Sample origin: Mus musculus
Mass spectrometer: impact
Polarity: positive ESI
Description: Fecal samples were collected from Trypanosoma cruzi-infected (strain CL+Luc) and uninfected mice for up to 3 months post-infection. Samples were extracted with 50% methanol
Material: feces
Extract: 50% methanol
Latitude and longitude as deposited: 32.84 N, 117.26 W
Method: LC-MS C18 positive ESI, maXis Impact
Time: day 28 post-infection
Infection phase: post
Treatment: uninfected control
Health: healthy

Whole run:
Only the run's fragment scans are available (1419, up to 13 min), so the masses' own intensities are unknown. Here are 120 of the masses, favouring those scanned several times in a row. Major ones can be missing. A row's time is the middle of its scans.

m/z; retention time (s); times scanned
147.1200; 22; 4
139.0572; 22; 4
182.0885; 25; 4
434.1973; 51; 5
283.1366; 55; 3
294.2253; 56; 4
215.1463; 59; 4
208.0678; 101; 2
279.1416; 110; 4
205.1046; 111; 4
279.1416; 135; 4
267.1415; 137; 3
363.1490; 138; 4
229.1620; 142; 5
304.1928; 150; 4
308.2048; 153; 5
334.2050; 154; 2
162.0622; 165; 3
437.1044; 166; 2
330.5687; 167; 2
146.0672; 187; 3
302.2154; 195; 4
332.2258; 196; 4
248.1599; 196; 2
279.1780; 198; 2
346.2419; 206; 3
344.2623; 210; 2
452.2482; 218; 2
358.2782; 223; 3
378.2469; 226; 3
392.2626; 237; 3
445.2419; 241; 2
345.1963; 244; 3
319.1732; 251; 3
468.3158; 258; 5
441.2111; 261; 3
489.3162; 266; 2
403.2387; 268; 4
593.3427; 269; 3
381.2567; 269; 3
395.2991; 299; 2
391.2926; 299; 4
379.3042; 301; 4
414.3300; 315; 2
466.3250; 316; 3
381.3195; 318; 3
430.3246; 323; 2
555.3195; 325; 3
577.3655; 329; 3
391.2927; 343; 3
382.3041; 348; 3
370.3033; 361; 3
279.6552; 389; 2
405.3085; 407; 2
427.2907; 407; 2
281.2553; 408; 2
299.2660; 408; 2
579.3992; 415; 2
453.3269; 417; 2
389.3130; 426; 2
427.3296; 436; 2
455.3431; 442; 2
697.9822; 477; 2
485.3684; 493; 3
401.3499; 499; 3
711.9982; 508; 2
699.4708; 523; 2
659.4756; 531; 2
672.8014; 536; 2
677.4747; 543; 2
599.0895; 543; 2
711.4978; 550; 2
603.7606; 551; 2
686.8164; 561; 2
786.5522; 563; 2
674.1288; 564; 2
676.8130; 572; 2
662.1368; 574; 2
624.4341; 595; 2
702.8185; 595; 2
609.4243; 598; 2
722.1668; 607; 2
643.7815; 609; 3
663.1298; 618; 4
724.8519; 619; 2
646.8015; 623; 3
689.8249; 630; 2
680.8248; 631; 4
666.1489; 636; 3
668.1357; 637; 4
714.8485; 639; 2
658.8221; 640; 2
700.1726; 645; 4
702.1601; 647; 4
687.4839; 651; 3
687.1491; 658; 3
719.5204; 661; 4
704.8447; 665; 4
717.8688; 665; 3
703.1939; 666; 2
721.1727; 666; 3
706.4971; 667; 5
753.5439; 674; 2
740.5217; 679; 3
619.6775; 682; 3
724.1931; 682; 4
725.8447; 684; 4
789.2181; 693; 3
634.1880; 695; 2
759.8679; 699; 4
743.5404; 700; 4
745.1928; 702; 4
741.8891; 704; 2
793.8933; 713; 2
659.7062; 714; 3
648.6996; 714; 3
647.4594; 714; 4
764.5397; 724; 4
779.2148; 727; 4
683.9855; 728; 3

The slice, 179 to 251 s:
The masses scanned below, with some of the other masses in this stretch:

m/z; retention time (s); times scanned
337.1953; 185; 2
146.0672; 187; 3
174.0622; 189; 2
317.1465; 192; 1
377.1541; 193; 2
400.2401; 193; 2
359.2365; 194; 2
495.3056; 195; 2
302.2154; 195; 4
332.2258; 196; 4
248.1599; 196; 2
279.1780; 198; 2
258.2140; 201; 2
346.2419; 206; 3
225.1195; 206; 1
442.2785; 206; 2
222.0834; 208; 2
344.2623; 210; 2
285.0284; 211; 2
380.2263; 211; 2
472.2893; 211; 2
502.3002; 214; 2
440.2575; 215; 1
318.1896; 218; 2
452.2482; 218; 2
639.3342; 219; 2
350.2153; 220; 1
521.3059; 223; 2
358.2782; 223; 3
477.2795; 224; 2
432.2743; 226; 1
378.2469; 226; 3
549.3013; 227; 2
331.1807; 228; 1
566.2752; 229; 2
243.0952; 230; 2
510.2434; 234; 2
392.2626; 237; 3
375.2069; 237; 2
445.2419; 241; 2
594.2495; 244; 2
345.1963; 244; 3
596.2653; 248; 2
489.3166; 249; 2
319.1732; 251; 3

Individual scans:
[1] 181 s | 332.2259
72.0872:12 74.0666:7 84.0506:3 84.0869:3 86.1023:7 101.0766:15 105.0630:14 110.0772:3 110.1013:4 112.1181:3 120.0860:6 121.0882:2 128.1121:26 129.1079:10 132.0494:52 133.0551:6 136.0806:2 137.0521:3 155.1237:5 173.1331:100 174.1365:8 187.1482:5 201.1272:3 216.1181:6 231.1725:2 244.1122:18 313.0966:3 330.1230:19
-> Best ion formula, uncertain: C20H30NO3+. The call may need more than this one scan. Some main peaks are unassigned, so the spectrum may be mixed.

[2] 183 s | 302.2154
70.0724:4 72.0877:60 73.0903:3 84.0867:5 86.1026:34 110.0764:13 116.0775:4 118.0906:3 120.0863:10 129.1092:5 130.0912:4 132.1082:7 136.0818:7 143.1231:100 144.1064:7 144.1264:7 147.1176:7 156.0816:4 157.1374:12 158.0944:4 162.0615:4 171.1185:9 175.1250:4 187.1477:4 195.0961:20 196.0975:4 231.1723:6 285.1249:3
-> Fragments with one fitting formula: 171.1185 C13H15+. No formula scored well. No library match.

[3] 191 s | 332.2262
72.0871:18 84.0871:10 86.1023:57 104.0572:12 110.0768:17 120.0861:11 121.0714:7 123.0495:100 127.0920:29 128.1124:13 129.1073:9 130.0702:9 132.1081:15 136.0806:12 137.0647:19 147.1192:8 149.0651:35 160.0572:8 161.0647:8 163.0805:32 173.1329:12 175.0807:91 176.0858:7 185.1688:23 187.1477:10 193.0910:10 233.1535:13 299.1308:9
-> Best ion formula, uncertain: C20H30NO3+. The call may need more than this one scan. Some main peaks are unassigned, so the spectrum may be mixed.

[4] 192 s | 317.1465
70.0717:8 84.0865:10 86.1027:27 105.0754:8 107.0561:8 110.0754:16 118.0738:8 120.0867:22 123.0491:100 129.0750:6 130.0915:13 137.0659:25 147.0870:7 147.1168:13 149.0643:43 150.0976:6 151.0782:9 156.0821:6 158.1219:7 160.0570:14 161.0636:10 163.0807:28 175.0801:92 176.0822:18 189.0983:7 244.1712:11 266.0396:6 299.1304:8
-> Best ion formula, uncertain: C15H22N2NaO4+. Another ion of the same compound would help confirm this.

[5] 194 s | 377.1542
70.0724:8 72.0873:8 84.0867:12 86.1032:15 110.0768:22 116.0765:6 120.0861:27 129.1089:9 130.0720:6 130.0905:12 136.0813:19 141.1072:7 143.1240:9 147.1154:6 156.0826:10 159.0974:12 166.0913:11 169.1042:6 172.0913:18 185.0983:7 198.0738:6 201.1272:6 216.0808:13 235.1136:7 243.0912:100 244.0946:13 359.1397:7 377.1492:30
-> Tentative formulas, best first: C20H23F2N2OS+ 0.90. The first would be C20H22F2N2OS as [M+H]+. If C20H23F2N2OS+: assigned product ions: 359.1397 C20H21F2N2S+, 235.1136 C17H15O+, 201.1272 C14H17O+, 185.0983 C13H13O+, 143.1240 C9H16F+, 141.1072 C9H14F+, 129.1089 C8H14F+, 120.0861 C5H14NS+, 110.0768 C4H10F2N+. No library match.

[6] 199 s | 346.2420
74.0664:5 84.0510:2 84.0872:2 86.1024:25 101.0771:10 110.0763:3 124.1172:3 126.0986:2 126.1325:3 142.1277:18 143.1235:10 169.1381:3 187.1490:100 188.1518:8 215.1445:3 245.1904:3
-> Best ion formula, uncertain: C21H32NO3+. This scan alone may not settle the call.
Peak assignments:
- 187.1490 = C14H19+

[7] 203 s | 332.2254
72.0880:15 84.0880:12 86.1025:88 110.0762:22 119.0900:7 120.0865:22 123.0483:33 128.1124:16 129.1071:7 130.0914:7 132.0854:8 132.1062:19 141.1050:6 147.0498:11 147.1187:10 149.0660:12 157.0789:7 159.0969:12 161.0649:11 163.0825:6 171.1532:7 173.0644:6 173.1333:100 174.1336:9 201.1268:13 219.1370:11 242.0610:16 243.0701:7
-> Best ion formula, uncertain: C20H30NO3+. The call may need more than this one scan. Some main peaks are unassigned, so the spectrum may be mixed.

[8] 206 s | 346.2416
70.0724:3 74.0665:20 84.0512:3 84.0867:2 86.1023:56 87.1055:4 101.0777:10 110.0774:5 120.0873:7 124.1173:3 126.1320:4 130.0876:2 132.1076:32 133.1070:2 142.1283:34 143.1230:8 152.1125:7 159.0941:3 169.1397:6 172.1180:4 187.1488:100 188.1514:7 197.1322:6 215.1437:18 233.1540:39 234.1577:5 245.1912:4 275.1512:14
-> Best ion formula, uncertain: C21H32NO3+. This scan alone may not settle the call.
Peak assignments:
- 187.1488 = C14H19+
- 197.1322 = C15H17+
- 215.1437 = C15H19O+
- 233.1540 = C15H21O2+

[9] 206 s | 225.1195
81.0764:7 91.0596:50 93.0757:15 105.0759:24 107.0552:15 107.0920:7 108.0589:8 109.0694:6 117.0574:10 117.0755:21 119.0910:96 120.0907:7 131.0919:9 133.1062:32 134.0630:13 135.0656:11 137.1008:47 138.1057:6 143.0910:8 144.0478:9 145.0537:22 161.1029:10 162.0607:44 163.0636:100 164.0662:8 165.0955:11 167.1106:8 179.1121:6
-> Mass differences fit CH2O2 + H2O to 161.1029, C5H8O4 to 93.0757. No formula scored well. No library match.

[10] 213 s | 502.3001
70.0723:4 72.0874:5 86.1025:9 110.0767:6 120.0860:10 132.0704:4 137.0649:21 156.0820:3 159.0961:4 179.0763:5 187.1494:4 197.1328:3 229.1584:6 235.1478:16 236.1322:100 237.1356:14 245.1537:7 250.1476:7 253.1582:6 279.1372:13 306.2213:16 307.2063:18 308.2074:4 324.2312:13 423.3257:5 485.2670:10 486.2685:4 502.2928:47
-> Tentative formulas, best first: C29H44NO4S+ 0.17. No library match.

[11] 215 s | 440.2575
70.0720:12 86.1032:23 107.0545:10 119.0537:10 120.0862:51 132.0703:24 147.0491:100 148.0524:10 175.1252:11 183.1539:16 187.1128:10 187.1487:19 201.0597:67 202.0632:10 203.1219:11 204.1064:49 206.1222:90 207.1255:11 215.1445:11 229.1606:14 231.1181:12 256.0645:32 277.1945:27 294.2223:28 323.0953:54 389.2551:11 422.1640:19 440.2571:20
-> The ion is C25H34N3O4+. This scan alone may not settle the call. Some main peaks are unassigned, so the spectrum may be mixed.

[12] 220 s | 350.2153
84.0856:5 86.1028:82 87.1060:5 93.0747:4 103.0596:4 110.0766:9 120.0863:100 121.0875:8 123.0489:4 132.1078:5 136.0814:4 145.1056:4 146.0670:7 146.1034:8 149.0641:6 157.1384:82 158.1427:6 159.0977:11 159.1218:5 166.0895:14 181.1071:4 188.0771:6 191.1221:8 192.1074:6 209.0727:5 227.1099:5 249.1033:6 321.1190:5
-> Best ion formula, uncertain: C20H32NO2S+. This scan alone may not settle the call. Some main peaks are unassigned, so the spectrum may be mixed.

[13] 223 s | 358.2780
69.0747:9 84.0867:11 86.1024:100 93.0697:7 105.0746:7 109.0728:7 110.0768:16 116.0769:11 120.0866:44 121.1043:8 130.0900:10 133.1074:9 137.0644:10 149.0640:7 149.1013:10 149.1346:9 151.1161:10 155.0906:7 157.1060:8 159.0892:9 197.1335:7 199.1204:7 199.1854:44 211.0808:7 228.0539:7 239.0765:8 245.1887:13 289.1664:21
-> Fragments with one fitting formula: 149.1346 C11H17+. No formula scored well. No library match.

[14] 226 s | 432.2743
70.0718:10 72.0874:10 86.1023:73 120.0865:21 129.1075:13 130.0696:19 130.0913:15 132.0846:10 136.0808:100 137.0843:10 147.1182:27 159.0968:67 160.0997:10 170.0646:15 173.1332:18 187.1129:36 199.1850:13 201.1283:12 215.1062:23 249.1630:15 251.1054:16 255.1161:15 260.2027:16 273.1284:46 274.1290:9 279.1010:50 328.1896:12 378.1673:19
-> Fragments with one fitting formula: 147.1182 C11H15+. No formula scored well. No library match.

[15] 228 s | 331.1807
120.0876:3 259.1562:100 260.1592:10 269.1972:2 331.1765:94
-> Tentative formulas, best first: C14H27N4O3S+ 0.09. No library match.

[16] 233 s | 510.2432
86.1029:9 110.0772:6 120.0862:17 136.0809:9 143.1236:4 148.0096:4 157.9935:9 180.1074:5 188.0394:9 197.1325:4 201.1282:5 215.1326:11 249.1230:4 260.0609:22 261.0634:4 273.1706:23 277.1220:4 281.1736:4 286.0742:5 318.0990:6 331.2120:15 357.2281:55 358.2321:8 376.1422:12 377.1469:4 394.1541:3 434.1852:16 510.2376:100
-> No formula scored well. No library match.

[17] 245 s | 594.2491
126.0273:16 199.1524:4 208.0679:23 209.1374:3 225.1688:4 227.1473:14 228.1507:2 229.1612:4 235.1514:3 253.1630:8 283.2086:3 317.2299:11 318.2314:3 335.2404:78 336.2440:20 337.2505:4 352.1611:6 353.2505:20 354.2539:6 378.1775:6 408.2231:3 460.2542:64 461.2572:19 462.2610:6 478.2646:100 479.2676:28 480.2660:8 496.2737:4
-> Ion C26H44NO10S2+, likely [M+H]+ of C26H43NO10S2; structure open. Class: Steroids and steroid derivatives.
Peak assignments:
- 227.1473 = C13H23OS+
- 229.1612 = C16H21O+
- 253.1630 = C15H25OS+
- 496.2737 = C26H42NO6S+

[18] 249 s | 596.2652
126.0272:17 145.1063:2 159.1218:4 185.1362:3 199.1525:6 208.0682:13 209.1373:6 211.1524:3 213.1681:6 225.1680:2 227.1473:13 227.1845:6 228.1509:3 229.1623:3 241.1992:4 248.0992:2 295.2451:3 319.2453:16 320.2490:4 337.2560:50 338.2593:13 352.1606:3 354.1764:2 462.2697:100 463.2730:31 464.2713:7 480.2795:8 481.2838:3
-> Tentatively 3-Sulfocholyltaurine, CC(CCC(=O)NCCS(=O)(=O)O)C1CCC2C3C(O)CC4CC(OS(=O)(=O)O)CCC4(C)C3CC(O)C12C or a related isomer (C26H45NO10S2, [M+H]+). Class: Steroids and steroid derivatives.
Possible structures for C26H45NO10S2 [M+H]+ (probability):
- 0.40 3-Sulfocholyltaurine, CC(CCC(=O)NCCS(=O)(=O)O)C1CCC2C3C(O)CC4CC(OS(=O)(=O)O)CCC4(C)C3CC(O)C12C
- 0.13 CC(CCC(=O)NCCS(=O)(=O)O)C1CCC2C3C(OS(=O)(=O)O)CC4CC(O)CCC4(C)C3CC(O)C12C
- 0.06 CC(CCC(=O)NCCS(=O)(=O)O)C1CCC2C3C(OS(=O)(=O)O)C(O)C4CC(O)CCC4(C)C3CCC12C
- 0.41 other
Peak assignments:
- 159.1218 = C9H19S+
- 199.1525 = C12H23S+
- 209.1373 = C13H21S+
- 213.1681 = C13H25S+
- 227.1473 = C13H23OS+
- 227.1845 = C14H27S+
- 480.2795 = C22H42NO10+

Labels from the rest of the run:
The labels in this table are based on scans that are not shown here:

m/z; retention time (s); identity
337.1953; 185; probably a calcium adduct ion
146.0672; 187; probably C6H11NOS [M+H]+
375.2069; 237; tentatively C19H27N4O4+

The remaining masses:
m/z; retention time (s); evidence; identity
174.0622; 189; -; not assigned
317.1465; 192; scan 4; tentatively C15H22N2NaO4+
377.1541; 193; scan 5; not assigned
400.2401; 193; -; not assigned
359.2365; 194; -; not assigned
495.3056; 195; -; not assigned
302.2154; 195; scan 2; not assigned
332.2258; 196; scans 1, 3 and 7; tentatively C20H30NO3+ (the spectrum may be mixed)
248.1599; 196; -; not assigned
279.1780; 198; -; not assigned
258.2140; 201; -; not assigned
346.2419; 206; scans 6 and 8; tentatively C21H32NO3+
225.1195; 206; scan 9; not assigned
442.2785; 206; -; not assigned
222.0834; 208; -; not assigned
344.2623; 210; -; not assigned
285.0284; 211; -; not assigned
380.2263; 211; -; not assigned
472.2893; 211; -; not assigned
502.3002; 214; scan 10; not assigned
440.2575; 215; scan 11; probably C25H34N3O4+ (the spectrum may be mixed)
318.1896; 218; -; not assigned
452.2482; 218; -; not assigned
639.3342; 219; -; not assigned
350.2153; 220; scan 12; tentatively C20H32NO2S+ (the spectrum may be mixed)
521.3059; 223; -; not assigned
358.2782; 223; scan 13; not assigned
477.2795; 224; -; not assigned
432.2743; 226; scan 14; not assigned
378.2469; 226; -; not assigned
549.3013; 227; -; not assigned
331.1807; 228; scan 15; not assigned
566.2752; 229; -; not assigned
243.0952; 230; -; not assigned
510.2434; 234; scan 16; not assigned
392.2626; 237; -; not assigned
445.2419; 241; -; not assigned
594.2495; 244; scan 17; probably C26H43NO10S2 [M+H]+
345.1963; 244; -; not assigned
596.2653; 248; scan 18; tentatively 3-Sulfocholyltaurine or an isomer, C26H45NO10S2 [M+H]+
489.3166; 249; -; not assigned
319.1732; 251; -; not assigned